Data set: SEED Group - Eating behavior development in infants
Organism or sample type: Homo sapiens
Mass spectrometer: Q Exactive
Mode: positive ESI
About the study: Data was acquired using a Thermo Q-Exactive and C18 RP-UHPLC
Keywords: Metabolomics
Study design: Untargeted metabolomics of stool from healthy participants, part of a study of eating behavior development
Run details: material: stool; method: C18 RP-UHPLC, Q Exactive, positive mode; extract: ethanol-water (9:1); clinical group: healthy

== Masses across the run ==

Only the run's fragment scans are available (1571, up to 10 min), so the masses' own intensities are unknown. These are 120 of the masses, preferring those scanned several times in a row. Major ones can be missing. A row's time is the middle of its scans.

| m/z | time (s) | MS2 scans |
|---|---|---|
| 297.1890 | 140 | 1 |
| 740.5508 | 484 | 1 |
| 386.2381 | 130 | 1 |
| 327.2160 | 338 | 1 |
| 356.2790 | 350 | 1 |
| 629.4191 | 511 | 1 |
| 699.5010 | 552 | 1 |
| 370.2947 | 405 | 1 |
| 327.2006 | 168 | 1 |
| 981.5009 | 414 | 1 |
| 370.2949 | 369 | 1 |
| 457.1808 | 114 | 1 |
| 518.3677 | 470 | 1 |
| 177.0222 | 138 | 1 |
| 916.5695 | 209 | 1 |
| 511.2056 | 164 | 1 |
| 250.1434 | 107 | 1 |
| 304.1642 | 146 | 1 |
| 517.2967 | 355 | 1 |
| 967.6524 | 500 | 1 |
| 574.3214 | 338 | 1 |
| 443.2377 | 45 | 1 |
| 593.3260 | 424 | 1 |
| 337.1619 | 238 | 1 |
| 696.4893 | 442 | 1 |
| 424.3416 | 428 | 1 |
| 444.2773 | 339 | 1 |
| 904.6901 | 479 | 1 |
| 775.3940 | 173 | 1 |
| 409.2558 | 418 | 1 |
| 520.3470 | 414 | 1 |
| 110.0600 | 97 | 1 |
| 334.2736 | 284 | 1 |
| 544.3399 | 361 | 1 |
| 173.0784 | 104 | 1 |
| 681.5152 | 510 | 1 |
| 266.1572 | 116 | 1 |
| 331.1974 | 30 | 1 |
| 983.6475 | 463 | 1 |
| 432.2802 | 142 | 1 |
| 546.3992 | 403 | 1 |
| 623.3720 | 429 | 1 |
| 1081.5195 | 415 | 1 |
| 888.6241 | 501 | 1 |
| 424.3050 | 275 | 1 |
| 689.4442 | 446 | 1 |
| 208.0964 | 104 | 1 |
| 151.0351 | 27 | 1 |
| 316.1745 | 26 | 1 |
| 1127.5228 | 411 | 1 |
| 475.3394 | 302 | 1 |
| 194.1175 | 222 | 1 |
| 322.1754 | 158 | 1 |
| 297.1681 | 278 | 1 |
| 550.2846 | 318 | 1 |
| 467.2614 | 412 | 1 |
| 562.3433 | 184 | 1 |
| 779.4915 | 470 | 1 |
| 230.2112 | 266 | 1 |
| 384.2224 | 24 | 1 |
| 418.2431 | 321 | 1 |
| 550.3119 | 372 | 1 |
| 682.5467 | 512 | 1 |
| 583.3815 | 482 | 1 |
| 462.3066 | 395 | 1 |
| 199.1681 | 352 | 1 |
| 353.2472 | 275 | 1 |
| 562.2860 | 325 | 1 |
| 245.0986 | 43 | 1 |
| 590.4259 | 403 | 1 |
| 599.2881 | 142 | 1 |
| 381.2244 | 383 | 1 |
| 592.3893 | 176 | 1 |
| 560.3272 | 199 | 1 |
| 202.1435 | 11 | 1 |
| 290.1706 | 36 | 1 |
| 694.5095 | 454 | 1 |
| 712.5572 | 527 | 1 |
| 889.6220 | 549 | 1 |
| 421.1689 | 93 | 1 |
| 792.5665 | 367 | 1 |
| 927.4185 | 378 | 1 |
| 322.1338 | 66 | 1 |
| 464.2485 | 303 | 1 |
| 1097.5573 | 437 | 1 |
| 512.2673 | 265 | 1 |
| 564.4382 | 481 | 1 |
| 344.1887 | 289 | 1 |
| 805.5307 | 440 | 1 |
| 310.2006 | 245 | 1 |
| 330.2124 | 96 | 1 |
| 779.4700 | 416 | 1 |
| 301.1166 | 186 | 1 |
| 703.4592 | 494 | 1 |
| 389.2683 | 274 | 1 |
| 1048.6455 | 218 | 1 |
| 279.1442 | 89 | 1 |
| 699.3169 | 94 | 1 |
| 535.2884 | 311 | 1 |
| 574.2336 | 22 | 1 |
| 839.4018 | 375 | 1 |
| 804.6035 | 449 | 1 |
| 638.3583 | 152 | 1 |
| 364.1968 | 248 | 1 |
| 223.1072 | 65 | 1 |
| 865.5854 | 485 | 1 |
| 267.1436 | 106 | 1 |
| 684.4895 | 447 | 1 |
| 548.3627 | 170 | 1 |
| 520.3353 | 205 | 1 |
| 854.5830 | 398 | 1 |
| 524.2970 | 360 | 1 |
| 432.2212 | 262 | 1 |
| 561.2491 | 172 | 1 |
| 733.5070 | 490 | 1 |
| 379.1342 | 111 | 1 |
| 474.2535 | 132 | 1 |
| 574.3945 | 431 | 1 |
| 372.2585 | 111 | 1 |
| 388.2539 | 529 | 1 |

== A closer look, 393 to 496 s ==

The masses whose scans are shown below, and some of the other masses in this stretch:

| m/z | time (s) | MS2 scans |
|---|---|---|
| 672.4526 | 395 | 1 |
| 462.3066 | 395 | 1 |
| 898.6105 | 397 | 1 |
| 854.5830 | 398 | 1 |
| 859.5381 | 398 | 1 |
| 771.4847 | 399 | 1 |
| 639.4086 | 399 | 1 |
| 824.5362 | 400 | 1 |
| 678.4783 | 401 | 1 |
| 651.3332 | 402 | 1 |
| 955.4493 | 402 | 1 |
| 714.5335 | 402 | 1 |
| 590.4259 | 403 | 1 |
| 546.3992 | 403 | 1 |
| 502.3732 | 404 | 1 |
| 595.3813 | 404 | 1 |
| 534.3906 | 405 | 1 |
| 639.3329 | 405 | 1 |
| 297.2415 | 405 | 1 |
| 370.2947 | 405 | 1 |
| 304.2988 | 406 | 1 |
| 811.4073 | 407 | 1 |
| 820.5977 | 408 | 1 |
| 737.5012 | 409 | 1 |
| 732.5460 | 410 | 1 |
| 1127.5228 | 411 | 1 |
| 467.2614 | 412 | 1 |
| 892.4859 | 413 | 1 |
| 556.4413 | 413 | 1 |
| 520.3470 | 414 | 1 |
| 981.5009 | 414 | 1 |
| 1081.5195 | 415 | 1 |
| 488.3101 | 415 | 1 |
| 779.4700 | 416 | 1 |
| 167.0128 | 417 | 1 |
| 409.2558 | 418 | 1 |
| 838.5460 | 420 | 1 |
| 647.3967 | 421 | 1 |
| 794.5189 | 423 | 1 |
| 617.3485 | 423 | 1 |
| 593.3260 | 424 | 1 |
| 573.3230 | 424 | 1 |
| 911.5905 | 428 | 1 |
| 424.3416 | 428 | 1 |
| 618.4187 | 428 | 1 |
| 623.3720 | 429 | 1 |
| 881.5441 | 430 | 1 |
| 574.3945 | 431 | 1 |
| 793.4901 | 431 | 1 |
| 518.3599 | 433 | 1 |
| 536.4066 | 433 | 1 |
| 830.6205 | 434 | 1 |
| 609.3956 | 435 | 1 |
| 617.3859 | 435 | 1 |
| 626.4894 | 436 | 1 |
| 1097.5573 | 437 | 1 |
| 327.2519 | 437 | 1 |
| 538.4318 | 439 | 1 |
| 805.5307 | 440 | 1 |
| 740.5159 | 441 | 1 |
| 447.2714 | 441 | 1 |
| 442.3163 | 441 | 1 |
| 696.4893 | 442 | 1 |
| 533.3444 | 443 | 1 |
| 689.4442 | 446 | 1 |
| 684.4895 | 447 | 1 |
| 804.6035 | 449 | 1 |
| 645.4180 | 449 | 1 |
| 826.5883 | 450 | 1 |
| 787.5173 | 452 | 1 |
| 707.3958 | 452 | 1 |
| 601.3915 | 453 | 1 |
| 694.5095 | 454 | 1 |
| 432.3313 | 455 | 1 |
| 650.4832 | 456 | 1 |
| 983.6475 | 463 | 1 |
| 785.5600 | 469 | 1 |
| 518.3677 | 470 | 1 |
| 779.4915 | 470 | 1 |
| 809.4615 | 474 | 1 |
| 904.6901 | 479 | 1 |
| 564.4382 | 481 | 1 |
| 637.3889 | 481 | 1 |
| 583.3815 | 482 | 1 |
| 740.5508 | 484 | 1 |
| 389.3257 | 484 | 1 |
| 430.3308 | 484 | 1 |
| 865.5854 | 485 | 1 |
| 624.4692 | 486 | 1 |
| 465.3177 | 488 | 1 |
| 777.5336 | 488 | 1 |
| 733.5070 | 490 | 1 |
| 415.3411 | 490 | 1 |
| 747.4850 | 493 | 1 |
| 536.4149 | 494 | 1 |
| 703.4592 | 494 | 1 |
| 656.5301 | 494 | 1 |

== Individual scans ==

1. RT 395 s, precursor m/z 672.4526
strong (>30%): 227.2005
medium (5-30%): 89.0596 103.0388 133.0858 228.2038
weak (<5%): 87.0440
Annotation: Likely CCCCCCCCCCCC(=O)OCCOCCOCCOCCOCCOCCOCCOCCOCCOCC(=O)O or a close isomer (C32H62O13, [M+NH4]+).
Assigned peaks: 227.2005 C14H27O2+; 103.0388 C4H7O3+; 89.0596 C4H9O2+; 87.0440 C4H7O2+

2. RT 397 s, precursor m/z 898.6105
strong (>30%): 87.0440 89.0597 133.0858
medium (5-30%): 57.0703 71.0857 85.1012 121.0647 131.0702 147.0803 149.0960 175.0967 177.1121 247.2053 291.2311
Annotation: [M+NH4]+ of C45H84O16; a weak lead is CCCCCCCCCc1ccc(OCCOCCOCCOCCOCCOCCOCCOCCOCCOCCOCCOCCOCCOCCOCCO)cc1 or something close to it.
Assigned peaks: 291.2311 C19H31O2+; 247.2053 C17H27O+; 177.1121 C8H17O4+; 175.0967 C8H15O4+; 149.0960 C10H13O+; 147.0803 C10H11O+; 131.0702 C6H11O3+; 121.0647 C8H9O+; 89.0597 C4H9O2+; 87.0440 C4H7O2+; 85.1012 C6H13+; 71.0857 C5H11+; 57.0703 C4H9+
Structure candidates for C45H84O16 [M+NH4]+, most likely first: CCCCCCCCCc1ccc(OCCOCCOCCOCCOCCOCCOCCOCCOCCOCCOCCOCCOCCOCCOCCO)cc1 0.39; CCC(C)CCC(CC)c1ccc(OCCOCCOCCOCCOCCOCCOCCOCCOCCOCCOCCOCCOCCOCCOCCO)cc1 0.04; something else 0.57

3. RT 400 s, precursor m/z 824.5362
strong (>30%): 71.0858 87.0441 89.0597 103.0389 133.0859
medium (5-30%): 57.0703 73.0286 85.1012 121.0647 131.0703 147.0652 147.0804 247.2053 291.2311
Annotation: Tentatively CCCCCCCCCc1ccc(OCCOCCOCCOCCOCCOCCOCCOCCOCCOCCOCCOCCOCC(=O)O)cc1 (C41H74O15, [M+NH4]+).
Assigned peaks: 291.2311 C19H31O2+; 247.2053 C17H27O+; 147.0804 C10H11O+; 147.0652 C6H11O4+; 131.0703 C6H11O3+; 121.0647 C8H9O+; 103.0389 C4H7O3+; 89.0597 C4H9O2+; 87.0441 C4H7O2+; 85.1012 C6H13+; 73.0286 C3H5O2+; 71.0858 C5H11+; 57.0703 C4H9+
Structure candidates for C41H74O15 [M+NH4]+, most likely first: CCCCCCCCCc1ccc(OCCOCCOCCOCCOCCOCCOCCOCCOCCOCCOCCOCCOCC(=O)O)cc1 0.63; CCC(C)CCC(CC)c1ccc(OCCOCCOCCOCCOCCOCCOCCOCCOCCOCCOCCOCCOCC(=O)O)cc1 0.06; CCCCCCCCc1ccc(OCCOCCOCCOCCOCCOCCOCCOCCOCCOCCOCCOCCOCC(=O)OC)cc1 0.03; something else 0.28

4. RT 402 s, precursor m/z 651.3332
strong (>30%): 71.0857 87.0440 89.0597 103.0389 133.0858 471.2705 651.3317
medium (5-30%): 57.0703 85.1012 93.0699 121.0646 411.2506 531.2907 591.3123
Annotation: Losses from the precursor: C2H4O2 to 591.3123, C6H12O6 to 471.2705. Low-mass fragments fit 121.0646 C8H9O+, 103.0389 C4H7O3+, 93.0699 C7H9+, 89.0597 C4H9O2+, 87.0440 C4H7O2+, 85.1012 C6H13+, 71.0857 C5H11+, 57.0703 C4H9+. Tentative formulas, best first: C29H51N2O14+ 0.27.

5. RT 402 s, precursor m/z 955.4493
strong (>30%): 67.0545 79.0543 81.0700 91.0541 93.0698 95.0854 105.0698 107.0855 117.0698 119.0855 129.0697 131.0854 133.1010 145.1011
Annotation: Low-mass fragments fit 145.1011 C11H13+, 131.0854 C10H11+, 129.0697 C10H9+, 119.0855 C9H11+, 117.0698 C9H9+, 107.0855 C8H11+, 105.0698 C8H9+, 95.0854 C7H11+, 93.0698 C7H9+, 91.0541 C7H7+, 81.0700 C6H9+, 79.0543 C6H7+, 67.0545 C5H7+.

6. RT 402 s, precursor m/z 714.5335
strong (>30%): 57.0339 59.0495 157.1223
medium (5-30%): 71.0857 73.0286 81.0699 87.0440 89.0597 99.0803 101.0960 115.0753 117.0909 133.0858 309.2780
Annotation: Ion C36H76NO12+, likely [M+NH4]+ of C36H72O12; structure open.
Assigned peaks: 309.2780 C20H37O2+; 157.1223 C9H17O2+; 117.0909 C6H13O2+; 115.0753 C6H11O2+; 101.0960 C6H13O+; 99.0803 C6H11O+; 89.0597 C4H9O2+; 87.0440 C4H7O2+; 81.0699 C6H9+; 73.0286 C3H5O2+; 71.0857 C5H11+; 59.0495 C3H7O+; 57.0339 C3H5O+
Structure candidates for C36H72O12 [M+NH4]+, most likely first: C=CCOC(C)COC(C)COC(C)COC(C)COC(C)COC(C)COC(C)COC(C)COC(C)COC(C)COC(C)CO (in silico) 0.05; C=CCOCC(C)OCC(C)OCC(C)OCC(C)OCC(C)OCC(C)OCC(C)OCC(C)OCC(C)OCC(C)OCC(C)O (in silico) 0.05; something else 0.90

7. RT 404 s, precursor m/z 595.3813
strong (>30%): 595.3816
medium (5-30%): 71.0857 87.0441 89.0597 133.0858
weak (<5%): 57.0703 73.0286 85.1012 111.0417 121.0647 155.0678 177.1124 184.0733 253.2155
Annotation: Likely CCCCCCCCCc1ccc(OCCOCCOCCOCCOCCOCCOCCOCCO)cc1 (C31H56O9, [M+Na]+).
Assigned peaks: 595.3816 C31H56NaO9+ precursor; 253.2155 C16H29O2+; 155.0678 C6H12NaO3+; 121.0647 C8H9O+; 111.0417 C4H8NaO2+; 87.0441 C4H7O2+; 85.1012 C6H13+ (piece *CCCCCC); 73.0286 C3H5O2+; 71.0857 C5H11+ (piece *CCCCC); 57.0703 C4H9+ (piece *CCCC)
Structure candidates for C31H56O9 [M+Na]+, most likely first: CCCCCCCCCc1ccc(OCCOCCOCCOCCOCCOCCOCCOCCO)cc1 0.72; something else 0.28

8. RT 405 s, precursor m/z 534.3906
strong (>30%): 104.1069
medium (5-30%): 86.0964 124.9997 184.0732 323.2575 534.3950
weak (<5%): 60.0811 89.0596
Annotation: Probably LPC O-20:2, C28H56NO6P, as [M+H]+.
Assigned peaks: 534.3950 C28H57NO6P+ precursor; 323.2575 C20H35O3+; 184.0732 C5H15NO4P+; 124.9997 C2H6O4P+; 104.1069 C5H14NO+; 86.0964 C5H12N+; 60.0811 C3H10N+

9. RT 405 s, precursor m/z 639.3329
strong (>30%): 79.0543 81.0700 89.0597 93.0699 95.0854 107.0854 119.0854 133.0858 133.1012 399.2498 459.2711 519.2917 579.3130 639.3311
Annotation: Losses from the precursor: C2H4O2 to 579.3130, C6H12O6 to 459.2711. Low-mass fragments fit 119.0854 C9H11+, 107.0854 C8H11+, 95.0854 C7H11+, 93.0699 C7H9+, 89.0597 C4H9O2+, 81.0700 C6H9+, 79.0543 C6H7+. Tentative formulas, best first: C28H51N2O14+ 0.22.

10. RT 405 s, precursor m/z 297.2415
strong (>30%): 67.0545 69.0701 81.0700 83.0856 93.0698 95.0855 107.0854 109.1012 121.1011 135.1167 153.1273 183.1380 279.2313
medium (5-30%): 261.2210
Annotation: Probably FA 18:2;O, C18H32O3, as [M+H]+.
Assigned peaks: 279.2313 C18H31O2+ (loss of H2O); 261.2210 C18H29O+ (loss of 2 H2O); 183.1380 C11H19O2+ (loss of C7H14O); 153.1273 C10H17O+ (loss of C8H16O2); 135.1167 C10H15+ (loss of C8H18O3); 121.1011 C9H13+ (loss of C9H20O3); 109.1012 C8H13+ (loss of C10H20O3); 107.0854 C8H11+ (loss of C10H22O3); 95.0855 C7H11+; 93.0698 C7H9+; 83.0856 C6H11+; 81.0700 C6H9+; 69.0701 C5H9+; 67.0545 C5H7+

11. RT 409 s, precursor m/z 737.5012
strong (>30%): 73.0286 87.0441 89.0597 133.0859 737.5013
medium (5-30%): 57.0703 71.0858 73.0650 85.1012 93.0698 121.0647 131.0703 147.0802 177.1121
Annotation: Ion C36H74NaO13+, likely [M+Na]+ of C36H74O13; structure open. Another ion of the same compound would help confirm this.
Assigned peaks: 737.5013 C36H74NaO13+ precursor; 177.1121 C8H17O4+; 147.0802 C10H11O+; 131.0703 C6H11O3+; 121.0647 C8H9O+; 93.0698 C7H9+; 89.0597 C4H9O2+; 87.0441 C4H7O2+; 85.1012 C6H13+; 73.0650 C4H9O+; 73.0286 C3H5O2+; 71.0858 C5H11+; 57.0703 C4H9+

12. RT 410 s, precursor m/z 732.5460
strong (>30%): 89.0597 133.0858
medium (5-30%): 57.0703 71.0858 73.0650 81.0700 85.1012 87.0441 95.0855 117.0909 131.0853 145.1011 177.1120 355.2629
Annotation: Comes out with scan 11, and together they fit one molecule, C36H74O13, as [M+Na]+ there and [M+NH4]+ here. [M+NH4]+ of C36H74O13; a weak lead is CCCCCCCCCCCCOCCOCCOCCOCCOCCOCCOCCOCCOCCOCCOCCOCCO or something close to it.
Assigned peaks: 355.2629 C24H35O2+; 177.1120 C8H17O4+; 145.1011 C11H13+; 131.0853 C10H11+; 117.0909 C6H13O2+; 95.0855 C7H11+; 89.0597 C4H9O2+; 87.0441 C4H7O2+; 85.1012 C6H13+; 81.0700 C6H9+; 73.0650 C4H9O+; 71.0858 C5H11+; 57.0703 C4H9+

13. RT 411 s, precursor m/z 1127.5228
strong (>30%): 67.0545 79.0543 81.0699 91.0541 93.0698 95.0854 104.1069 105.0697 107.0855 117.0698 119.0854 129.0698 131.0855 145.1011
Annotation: Low-mass fragments fit 145.1011 C11H13+, 131.0855 C10H11+, 129.0698 C10H9+, 119.0854 C9H11+, 117.0698 C9H9+, 107.0855 C8H11+, 105.0697 C8H9+, 104.1069 C5H14NO+, 95.0854 C7H11+, 93.0698 C7H9+, 91.0541 C7H7+, 81.0699 C6H9+, 79.0543 C6H7+, 67.0545 C5H7+.

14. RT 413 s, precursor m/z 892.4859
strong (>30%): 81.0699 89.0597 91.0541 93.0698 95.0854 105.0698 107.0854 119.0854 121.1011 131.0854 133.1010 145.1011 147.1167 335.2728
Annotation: Low-mass fragments fit 147.1167 C11H15+, 145.1011 C11H13+, 131.0854 C10H11+, 121.1011 C9H13+, 119.0854 C9H11+, 107.0854 C8H11+, 105.0698 C8H9+, 95.0854 C7H11+, 93.0698 C7H9+, 91.0541 C7H7+, 89.0597 C4H9O2+, 81.0699 C6H9+.

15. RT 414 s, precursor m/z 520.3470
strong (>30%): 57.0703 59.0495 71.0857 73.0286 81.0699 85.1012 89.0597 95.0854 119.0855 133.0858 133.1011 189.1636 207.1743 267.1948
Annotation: Ion C26H50NO9+, likely [M+NH4]+ of C26H46O9; structure open.
Assigned peaks: 267.1948 C16H27O3+; 207.1743 C14H23O+; 189.1636 C14H21+; 119.0855 C9H11+; 95.0854 C7H11+; 89.0597 C4H9O2+; 85.1012 C6H13+; 81.0699 C6H9+; 73.0286 C3H5O2+; 71.0857 C5H11+; 59.0495 C3H7O+; 57.0703 C4H9+

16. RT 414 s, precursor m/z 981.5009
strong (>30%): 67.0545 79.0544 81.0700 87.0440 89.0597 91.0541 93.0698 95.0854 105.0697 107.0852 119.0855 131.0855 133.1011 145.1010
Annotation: Low-mass fragments fit 145.1010 C11H13+, 131.0855 C10H11+, 119.0855 C9H11+, 107.0852 C8H11+, 105.0697 C8H9+, 95.0854 C7H11+, 93.0698 C7H9+, 91.0541 C7H7+, 89.0597 C4H9O2+, 87.0440 C4H7O2+, 81.0700 C6H9+, 79.0544 C6H7+, 67.0545 C5H7+.

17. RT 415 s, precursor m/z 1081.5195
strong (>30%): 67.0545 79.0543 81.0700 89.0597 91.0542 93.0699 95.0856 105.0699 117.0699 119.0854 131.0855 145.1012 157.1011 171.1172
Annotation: Low-mass fragments fit 171.1172 C13H15+, 157.1011 C12H13+, 145.1012 C11H13+, 131.0855 C10H11+, 119.0854 C9H11+, 117.0699 C9H9+, 105.0699 C8H9+, 95.0856 C7H11+, 93.0699 C7H9+, 91.0542 C7H7+, 89.0597 C4H9O2+, 81.0700 C6H9+, 79.0543 C6H7+, 67.0545 C5H7+.

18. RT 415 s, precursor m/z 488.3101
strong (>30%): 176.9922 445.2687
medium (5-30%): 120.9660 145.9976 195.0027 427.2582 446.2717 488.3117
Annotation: Probably LPE O-18:1, C23H48NO6P, as [M+Na]+.
Assigned peaks: 488.3117 C23H48NNaO6P+ precursor; 445.2687 C21H43NaO6P+ (loss of C2H5N); 427.2582 C21H41NaO5P+ (loss of C2H7NO); 195.0027 C3H9NaO6P+; 176.9922 C3H7NaO5P+; 145.9976 C2H6NNaO3P+

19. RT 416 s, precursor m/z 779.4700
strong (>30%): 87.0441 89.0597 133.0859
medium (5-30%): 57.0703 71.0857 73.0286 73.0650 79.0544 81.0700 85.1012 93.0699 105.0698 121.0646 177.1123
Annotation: Low-mass fragments fit 121.0646 C8H9O+, 105.0698 C8H9+, 93.0699 C7H9+, 89.0597 C4H9O2+, 87.0441 C4H7O2+, 85.1012 C6H13+, 81.0700 C6H9+, 79.0544 C6H7+, 73.0650 C4H9O+, 73.0286 C3H5O2+, 71.0857 C5H11+, 57.0703 C4H9+.

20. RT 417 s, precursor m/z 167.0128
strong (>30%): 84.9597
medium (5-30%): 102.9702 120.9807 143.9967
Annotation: Reads as inorganic or metal-containing ion.

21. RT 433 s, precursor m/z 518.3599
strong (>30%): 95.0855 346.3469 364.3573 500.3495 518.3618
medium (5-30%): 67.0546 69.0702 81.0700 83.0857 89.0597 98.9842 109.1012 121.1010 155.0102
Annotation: A weak lead: LPE O-22:3, C27H52NO6P, [M+H]+.
Assigned peaks: 518.3618 C27H53NO6P+ precursor; 500.3495 C27H51NO5P+ (loss of H2O); 364.3573 C24H46NO+ (loss of C3H7O5P); 346.3469 C24H44N+ (loss of C3H9O6P); 155.0102 C3H8O5P+; 121.1010 C9H13+; 109.1012 C8H13+; 98.9842 H4O4P+; 95.0855 C7H11+; 83.0857 C6H11+; 81.0700 C6H9+; 69.0702 C5H9+; 67.0546 C5H7+

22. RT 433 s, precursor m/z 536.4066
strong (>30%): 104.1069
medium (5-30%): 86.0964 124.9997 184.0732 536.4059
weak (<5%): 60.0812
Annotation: Probably LPC O-20:1, C28H58NO6P, as [M+H]+.
Assigned peaks: 536.4059 C28H59NO6P+ precursor; 184.0732 C5H15NO4P+; 124.9997 C2H6O4P+; 104.1069 C5H14NO+; 86.0964 C5H12N+; 60.0812 C3H10N+

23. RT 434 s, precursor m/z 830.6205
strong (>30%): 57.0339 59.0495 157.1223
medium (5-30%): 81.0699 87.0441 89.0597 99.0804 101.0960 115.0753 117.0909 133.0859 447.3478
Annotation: Ion formula probably C42H88NO14+.
Assigned peaks: 447.3478 C28H47O4+; 157.1223 C9H17O2+; 117.0909 C6H13O2+; 115.0753 C6H11O2+; 101.0960 C6H13O+; 99.0804 C6H11O+; 89.0597 C4H9O2+; 87.0441 C4H7O2+; 81.0699 C6H9+; 59.0495 C3H7O+; 57.0339 C3H5O+
Structure candidates for C42H84O14 [M+NH4]+, most likely first: C=CCOCC(C)OCC(C)OCC(C)OCC(C)OCC(C)OCC(C)OCC(C)OCC(C)OCC(C)OCC(C)OCC(C)OCC(C)OCC(C)O (in silico) 0.08; C=CCOC(C)COC(C)COC(C)COC(C)COC(C)COC(C)COC(C)COC(C)COC(C)COC(C)COC(C)COC(C)COC(C)CO (in silico) 0.05; something else 0.87

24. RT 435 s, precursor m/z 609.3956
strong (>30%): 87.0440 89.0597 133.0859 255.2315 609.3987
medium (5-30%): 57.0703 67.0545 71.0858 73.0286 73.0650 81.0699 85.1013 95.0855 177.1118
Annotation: Low-mass fragments fit 95.0855 C7H11+, 89.0597 C4H9O2+, 87.0440 C4H7O2+, 85.1013 C6H13+, 81.0699 C6H9+, 73.0650 C4H9O+, 73.0286 C3H5O2+, 71.0858 C5H11+, 67.0545 C5H7+, 57.0703 C4H9+. Tentative formulas, best first: C32H58NaO9+ 0.12.

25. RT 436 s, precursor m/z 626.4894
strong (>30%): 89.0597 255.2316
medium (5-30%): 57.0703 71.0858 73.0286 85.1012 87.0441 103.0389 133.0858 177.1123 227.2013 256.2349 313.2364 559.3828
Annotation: Low-mass fragments fit 103.0389 C4H7O3+, 89.0597 C4H9O2+, 87.0441 C4H7O2+, 85.1012 C6H13+, 73.0286 C3H5O2+, 71.0858 C5H11+, 57.0703 C4H9+.

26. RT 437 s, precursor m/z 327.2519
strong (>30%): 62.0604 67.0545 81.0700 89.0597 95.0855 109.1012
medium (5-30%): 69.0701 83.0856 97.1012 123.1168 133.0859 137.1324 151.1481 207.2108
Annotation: Ion C19H35O4+, likely [M+H]+ of C19H34O4; structure open.
Assigned peaks: 207.2108 C15H27+ (loss of C4H8O4); 151.1481 C11H19+ (loss of C8H16O4); 137.1324 C10H17+ (loss of C9H18O4); 123.1168 C9H15+; 109.1012 C8H13+; 97.1012 C7H13+; 95.0855 C7H11+; 83.0856 C6H11+; 81.0700 C6H9+; 69.0701 C5H9+; 67.0545 C5H7+

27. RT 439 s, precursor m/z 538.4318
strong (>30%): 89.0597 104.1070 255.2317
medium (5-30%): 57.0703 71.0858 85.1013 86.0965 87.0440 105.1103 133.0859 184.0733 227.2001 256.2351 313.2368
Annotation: Ion formula probably C28H60NO8+.
Assigned peaks: 255.2317 C16H31O2+; 227.2001 C14H27O2+; 87.0440 C4H7O2+; 85.1013 C6H13+; 71.0858 C5H11+; 57.0703 C4H9+

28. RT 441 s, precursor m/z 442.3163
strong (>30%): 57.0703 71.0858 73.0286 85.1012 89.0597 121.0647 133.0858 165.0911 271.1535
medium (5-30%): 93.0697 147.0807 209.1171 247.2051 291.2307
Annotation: Ion C24H44NO6+, likely [M+NH4]+ of C24H40O6; structure open.
Assigned peaks: 291.2307 C19H31O2+ (loss of C5H13NO4); 271.1535 C14H23O5+ (loss of C10H21NO); 247.2051 C17H27O+ (loss of C7H17NO5); 209.1171 C12H17O3+; 165.0911 C10H13O2+; 147.0807 C10H11O+; 121.0647 C8H9O+; 93.0697 C7H9+; 85.1012 C6H13+; 73.0286 C3H5O2+; 71.0858 C5H11+; 57.0703 C4H9+

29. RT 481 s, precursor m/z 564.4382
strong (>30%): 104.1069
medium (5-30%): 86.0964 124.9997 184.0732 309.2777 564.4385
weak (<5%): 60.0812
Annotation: Ion C30H63NO6P+, likely [M+H]+ of C30H62NO6P; structure open.
Assigned peaks: 564.4385 C30H63NO6P+ precursor; 309.2777 C20H37O2+; 184.0732 C5H15NO4P+; 124.9997 C2H6O4P+; 104.1069 C5H14NO+; 86.0964 C5H12N+; 60.0812 C3H10N+

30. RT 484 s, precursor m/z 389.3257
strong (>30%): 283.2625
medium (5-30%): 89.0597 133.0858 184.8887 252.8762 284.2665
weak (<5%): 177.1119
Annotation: [M+H]+ of C22H44O5; a weak lead is 2-[2-(2-hydroxyethoxy)ethoxy]ethyl hexadecanoate, CCCCCCCCCCCCCCCC(=O)OCCOCCOCCO or something close to it. Likely class: Fatty Acyls.
Assigned peaks: 283.2625 C18H35O2+ (loss of C4H10O3)

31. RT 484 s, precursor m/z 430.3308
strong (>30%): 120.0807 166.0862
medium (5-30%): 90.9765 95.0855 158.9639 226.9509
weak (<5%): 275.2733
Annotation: A weak lead: FA 18:1 amide of phenylalanine, C27H43NO3, [M+H]+.
Assigned peaks: 275.2733 C20H35+ (loss of C7H9NO3); 166.0862 C9H12NO2+; 120.0807 C8H10N+; 95.0855 C7H11+

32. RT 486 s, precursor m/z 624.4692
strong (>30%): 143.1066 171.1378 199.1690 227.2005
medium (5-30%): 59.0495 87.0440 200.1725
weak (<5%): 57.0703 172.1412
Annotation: Tentatively CCCCCCCCCC(=O)OCCOCCOCCOCCOCCOCCOCCOC(=O)CCCCCCC (C32H62O10, [M+NH4]+).
Assigned peaks: 227.2005 C14H27O2+; 199.1690 C12H23O2+; 171.1378 C10H19O2+; 143.1066 C8H15O2+; 87.0440 C4H7O2+; 59.0495 C3H7O+; 57.0703 C4H9+
Structure candidates for C32H62O10 [M+NH4]+, most likely first: CCCCCCCCCC(=O)OCCOCCOCCOCCOCCOCCOCCOC(=O)CCCCCCC 0.53; CCCCCCCCCC(=O)OCCOCCOCCOCCOCCOCCOCCOC(=O)C(CC)CCCC 0.15; something else 0.32

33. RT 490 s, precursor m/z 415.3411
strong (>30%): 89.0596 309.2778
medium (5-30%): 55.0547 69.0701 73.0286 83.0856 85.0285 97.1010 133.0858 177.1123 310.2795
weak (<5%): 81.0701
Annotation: [M+H]+ of C24H46O5; a weak lead is 2-[2-(2-hydroxyethoxy)ethoxy]ethyl (Z)-octadec-9-enoate, CCCCCCCCC=CCCCCCCCC(=O)OCCOCCOCCO or something close to it.
Assigned peaks: 309.2778 C20H37O2+ (loss of C4H10O3); 97.1010 C7H13+; 85.0285 C4H5O2+; 83.0856 C6H11+; 81.0701 C6H9+; 73.0286 C3H5O2+; 69.0701 C5H9+; 55.0547 C4H7+

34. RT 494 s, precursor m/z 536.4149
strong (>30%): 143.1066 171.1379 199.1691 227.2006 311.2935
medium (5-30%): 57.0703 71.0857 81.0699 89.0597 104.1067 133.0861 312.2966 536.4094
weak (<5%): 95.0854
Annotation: [M+NH4]+ of C28H54O8; a weak lead is CCCCCCCCCC(=O)OCCOCCOCCOCCOCCOC(=O)CCCCCCC or something close to it.
Assigned peaks: 536.4094 C28H58NO8+ precursor; 311.2935 C20H39O2+; 227.2006 C14H27O2+; 199.1691 C12H23O2+; 171.1379 C10H19O2+; 143.1066 C8H15O2+; 95.0854 C7H11+; 81.0699 C6H9+; 71.0857 C5H11+; 57.0703 C4H9+
Structure candidates for C28H54O8 [M+NH4]+, most likely first: CCCCCCCCCC(=O)OCCOCCOCCOCCOCCOC(=O)CCCCCCC 0.36; CCCCCCCCCCCC(=O)OCCOCCOCCOCCOCCOC(=O)CCCCC 0.16; CCCCCCCCCC(=O)OCCOCCOCCOCCOCCOC(=O)C(CC)CCCC 0.04; something else 0.44

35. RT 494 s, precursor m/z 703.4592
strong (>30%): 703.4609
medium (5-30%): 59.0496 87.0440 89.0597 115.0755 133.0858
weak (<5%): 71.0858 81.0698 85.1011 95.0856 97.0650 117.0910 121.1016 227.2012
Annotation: Ion C35H68NaO12+, likely [M+Na]+ of C35H68O12; structure open. Another ion of the same compound would help confirm this.
Assigned peaks: 703.4609 C35H68NaO12+ precursor; 227.2012 C14H27O2+; 121.1016 C9H13+; 117.0910 C6H13O2+; 115.0755 C6H11O2+; 97.0650 C6H9O+; 95.0856 C7H11+; 89.0597 C4H9O2+; 87.0440 C4H7O2+; 85.1011 C6H13+; 81.0698 C6H9+; 71.0858 C5H11+; 59.0496 C3H7O+

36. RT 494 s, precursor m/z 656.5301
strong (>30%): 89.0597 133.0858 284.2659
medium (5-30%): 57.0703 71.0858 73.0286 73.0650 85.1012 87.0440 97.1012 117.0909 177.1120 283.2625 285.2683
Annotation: [M+NH4]+ of C34H70O10; a weak lead is CCCCCCCCCCCCCCCCOCCOCCOCCOCCOCCOCCOCCOCCOCCO or something close to it. Likely class: Organooxygen compounds.
Assigned peaks: 283.2625 C18H35O2+; 117.0909 C6H13O2+; 97.1012 C7H13+; 87.0440 C4H7O2+; 85.1012 C6H13+; 73.0650 C4H9O+; 73.0286 C3H5O2+; 71.0858 C5H11+; 57.0703 C4H9+
Structure candidates for C34H70O10 [M+NH4]+, most likely first: CCCCCCCCCCCCCCCCOCCOCCOCCOCCOCCOCCOCCOCCOCCO 0.36; something else 0.64

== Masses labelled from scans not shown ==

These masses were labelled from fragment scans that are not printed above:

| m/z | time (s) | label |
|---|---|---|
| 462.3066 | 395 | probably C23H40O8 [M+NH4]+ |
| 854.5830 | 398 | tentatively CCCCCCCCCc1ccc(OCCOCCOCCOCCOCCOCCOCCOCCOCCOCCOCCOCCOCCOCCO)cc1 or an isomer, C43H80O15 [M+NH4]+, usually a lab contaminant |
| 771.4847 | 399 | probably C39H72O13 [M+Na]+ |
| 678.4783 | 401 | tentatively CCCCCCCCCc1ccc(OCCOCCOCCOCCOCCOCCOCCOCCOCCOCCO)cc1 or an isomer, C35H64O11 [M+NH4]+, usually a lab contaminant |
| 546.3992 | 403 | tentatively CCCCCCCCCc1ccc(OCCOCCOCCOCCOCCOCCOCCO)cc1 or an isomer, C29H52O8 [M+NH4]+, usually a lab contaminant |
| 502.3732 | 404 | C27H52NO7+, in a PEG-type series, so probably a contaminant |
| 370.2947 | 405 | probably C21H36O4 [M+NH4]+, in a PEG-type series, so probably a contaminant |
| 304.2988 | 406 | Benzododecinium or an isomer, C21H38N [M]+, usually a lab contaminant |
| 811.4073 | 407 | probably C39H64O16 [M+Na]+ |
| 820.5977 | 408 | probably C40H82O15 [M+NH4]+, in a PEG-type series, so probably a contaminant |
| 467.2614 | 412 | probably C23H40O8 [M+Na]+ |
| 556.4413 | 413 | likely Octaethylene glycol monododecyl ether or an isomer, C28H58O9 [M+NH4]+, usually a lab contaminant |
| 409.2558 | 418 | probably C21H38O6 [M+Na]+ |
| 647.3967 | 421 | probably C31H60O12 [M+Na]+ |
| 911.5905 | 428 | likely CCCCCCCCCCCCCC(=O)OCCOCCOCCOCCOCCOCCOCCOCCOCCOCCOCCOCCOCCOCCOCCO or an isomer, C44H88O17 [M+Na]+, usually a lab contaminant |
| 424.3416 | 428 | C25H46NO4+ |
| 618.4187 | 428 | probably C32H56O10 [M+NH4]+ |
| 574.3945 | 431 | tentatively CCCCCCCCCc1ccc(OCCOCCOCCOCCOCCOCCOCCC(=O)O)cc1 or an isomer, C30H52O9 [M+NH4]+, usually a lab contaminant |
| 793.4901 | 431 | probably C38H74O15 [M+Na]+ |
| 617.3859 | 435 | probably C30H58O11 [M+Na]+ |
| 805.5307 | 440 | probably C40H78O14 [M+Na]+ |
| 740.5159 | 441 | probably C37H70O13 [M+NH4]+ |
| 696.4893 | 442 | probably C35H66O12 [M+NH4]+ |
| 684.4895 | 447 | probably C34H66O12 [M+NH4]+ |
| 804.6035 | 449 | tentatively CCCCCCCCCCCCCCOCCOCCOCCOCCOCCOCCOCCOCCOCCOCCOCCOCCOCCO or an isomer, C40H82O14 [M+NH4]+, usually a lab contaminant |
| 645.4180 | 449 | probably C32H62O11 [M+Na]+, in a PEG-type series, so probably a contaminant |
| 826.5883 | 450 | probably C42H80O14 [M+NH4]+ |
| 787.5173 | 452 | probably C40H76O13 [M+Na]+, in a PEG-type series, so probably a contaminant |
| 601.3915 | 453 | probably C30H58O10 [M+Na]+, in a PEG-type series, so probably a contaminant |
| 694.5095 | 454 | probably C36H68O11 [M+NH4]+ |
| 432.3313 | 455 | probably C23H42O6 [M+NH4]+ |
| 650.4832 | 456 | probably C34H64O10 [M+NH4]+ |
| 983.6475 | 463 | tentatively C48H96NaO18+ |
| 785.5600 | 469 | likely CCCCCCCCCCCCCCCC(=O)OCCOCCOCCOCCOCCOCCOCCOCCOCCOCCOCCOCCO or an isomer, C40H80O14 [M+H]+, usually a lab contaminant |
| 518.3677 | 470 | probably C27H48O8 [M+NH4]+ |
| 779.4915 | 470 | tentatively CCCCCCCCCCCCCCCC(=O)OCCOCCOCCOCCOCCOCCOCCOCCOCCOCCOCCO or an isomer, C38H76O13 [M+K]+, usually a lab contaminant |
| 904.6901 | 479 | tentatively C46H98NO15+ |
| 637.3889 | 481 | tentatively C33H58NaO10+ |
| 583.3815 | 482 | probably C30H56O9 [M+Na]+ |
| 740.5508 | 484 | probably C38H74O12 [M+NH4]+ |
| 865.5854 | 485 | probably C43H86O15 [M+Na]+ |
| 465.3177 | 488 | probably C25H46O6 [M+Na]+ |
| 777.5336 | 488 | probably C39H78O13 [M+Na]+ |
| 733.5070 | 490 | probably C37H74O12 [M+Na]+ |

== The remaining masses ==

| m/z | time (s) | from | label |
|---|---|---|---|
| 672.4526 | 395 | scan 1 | likely CCCCCCCCCCCC(=O)OCCOCCOCCOCCOCCOCCOCCOCCOCCOCC(=O)O or an isomer, C32H62O13 [M+NH4]+, usually a lab contaminant |
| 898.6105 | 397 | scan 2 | tentatively CCCCCCCCCc1ccc(OCCOCCOCCOCCOCCOCCOCCOCCOCCOCCOCCOCCOCCOCCOCCO)cc1 or an isomer, C45H84O16 [M+NH4]+, usually a lab contaminant |
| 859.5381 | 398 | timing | probably [M+Na]+ of the molecule that gives 854.5830 (C43H80O15), usually a lab contaminant |
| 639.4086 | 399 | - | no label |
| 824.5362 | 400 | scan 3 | tentatively CCCCCCCCCc1ccc(OCCOCCOCCOCCOCCOCCOCCOCCOCCOCCOCCOCCOCC(=O)O)cc1, C41H74O15 [M+NH4]+, usually a lab contaminant |
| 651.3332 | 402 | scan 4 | no label |
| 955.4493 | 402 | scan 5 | no label |
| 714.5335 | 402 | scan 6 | probably C36H72O12 [M+NH4]+ |
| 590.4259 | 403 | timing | probably [M+NH4]+ of the molecule that gives 595.3813 (likely CCCCCCCCCc1ccc(OCCOCCOCCOCCOCCOCCOCCOCCO)cc1), usually a lab contaminant |
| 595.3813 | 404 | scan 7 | likely CCCCCCCCCc1ccc(OCCOCCOCCOCCOCCOCCOCCOCCO)cc1, C31H56O9 [M+Na]+, usually a lab contaminant |
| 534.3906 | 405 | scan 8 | likely LPC O-20:2, C28H56NO6P [M+H]+ |
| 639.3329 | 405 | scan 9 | no label |
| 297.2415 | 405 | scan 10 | likely FA 18:2;O, C18H32O3 [M+H]+ |
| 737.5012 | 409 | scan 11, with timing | probably [M+Na]+ of the molecule that gives 732.5460 (C36H74O13), usually a lab contaminant |
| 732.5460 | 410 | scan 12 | tentatively CCCCCCCCCCCCOCCOCCOCCOCCOCCOCCOCCOCCOCCOCCOCCOCCO or an isomer, C36H74O13 [M+NH4]+, usually a lab contaminant |
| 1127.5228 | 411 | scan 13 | no label |
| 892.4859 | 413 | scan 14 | no label |
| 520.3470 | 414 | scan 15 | probably C26H46O9 [M+NH4]+ |
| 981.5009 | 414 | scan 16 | no label |
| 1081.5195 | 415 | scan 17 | no label |
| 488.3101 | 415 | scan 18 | likely LPE O-18:1, C23H48NO6P [M+Na]+ |
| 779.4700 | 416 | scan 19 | no label |
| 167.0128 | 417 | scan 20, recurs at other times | probably an inorganic or metal-containing ion (perhaps background, or a peak's tail) |
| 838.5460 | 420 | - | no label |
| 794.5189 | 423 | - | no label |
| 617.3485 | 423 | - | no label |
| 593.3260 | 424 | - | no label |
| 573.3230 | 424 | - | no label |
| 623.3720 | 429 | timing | probably [M+Na]+ of the molecule that gives 618.4187 (C32H56O10) |
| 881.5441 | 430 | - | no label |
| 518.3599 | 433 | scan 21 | tentatively LPE O-22:3, C27H52NO6P [M+H]+ |
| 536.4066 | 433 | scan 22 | likely LPC O-20:1, C28H58NO6P [M+H]+ |
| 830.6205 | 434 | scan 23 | tentatively C42H88NO14+ |
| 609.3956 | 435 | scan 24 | no label |
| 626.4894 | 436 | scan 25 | no label |
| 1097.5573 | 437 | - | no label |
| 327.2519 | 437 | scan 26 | probably C19H34O4 [M+H]+ |
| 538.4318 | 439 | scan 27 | tentatively C28H60NO8+ |
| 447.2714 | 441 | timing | probably [M+Na]+ of the molecule that gives 442.3163 (C24H40O6) |
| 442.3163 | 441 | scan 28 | probably C24H40O6 [M+NH4]+ |
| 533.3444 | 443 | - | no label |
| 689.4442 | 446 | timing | probably [M+Na]+ of the molecule that gives 684.4895 (C34H66O12) |
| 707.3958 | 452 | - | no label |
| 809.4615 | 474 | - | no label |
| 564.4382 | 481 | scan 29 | probably C30H62NO6P [M+H]+ |
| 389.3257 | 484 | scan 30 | tentatively 2-[2-(2-hydroxyethoxy)ethoxy]ethyl hexadecanoate or an isomer, C22H44O5 [M+H]+, usually a lab contaminant |
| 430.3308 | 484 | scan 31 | tentatively FA 18:1 amide of phenylalanine, C27H43NO3 [M+H]+ |
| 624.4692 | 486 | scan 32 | tentatively CCCCCCCCCC(=O)OCCOCCOCCOCCOCCOCCOCCOC(=O)CCCCCCC, C32H62O10 [M+NH4]+, usually a lab contaminant |
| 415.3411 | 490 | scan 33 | tentatively 2-[2-(2-hydroxyethoxy)ethoxy]ethyl (Z)-octadec-9-enoate or an isomer, C24H46O5 [M+H]+, usually a lab contaminant |
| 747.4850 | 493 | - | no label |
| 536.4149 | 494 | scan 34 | tentatively CCCCCCCCCC(=O)OCCOCCOCCOCCOCCOC(=O)CCCCCCC or an isomer, C28H54O8 [M+NH4]+, usually a lab contaminant |
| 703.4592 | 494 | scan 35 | probably C35H68O12 [M+Na]+ |
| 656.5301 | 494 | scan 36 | tentatively CCCCCCCCCCCCCCCCOCCOCCOCCOCCOCCOCCOCCOCCOCCO or an isomer, C34H70O10 [M+NH4]+, usually a lab contaminant |

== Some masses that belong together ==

- At 398 s, 2 masses probably come from one molecule, tentatively CCCCCCCCCc1ccc(OCCOCCOCCOCCOCCOCCOCCOCCOCCOCCOCCOCCOCCOCCO)cc1 or an isomer (C43H80O15), usually a lab contaminant: 854.5830 [M+NH4]+ and 859.5381 [M+Na]+.
- At 404 s, 2 masses probably come from one molecule, likely CCCCCCCCCc1ccc(OCCOCCOCCOCCOCCOCCOCCOCCO)cc1 (C31H56O9), usually a lab contaminant: 595.3813 [M+Na]+ and 590.4259 [M+NH4]+.
- At 410 s, 2 masses probably come from one molecule, tentatively CCCCCCCCCCCCOCCOCCOCCOCCOCCOCCOCCOCCOCCOCCOCCOCCO or an isomer (C36H74O13), usually a lab contaminant: 732.5460 [M+NH4]+ and 737.5012 [M+Na]+.
- At 428 s, 2 masses probably come from one molecule, C32H56O10: 618.4187 [M+NH4]+ and 623.3720 [M+Na]+.
- At 441 s, 2 masses probably come from one molecule, C24H40O6: 442.3163 [M+NH4]+ and 447.2714 [M+Na]+.
- At 447 s, 2 masses probably come from one molecule, C34H66O12: 684.4895 [M+NH4]+ and 689.4442 [M+Na]+.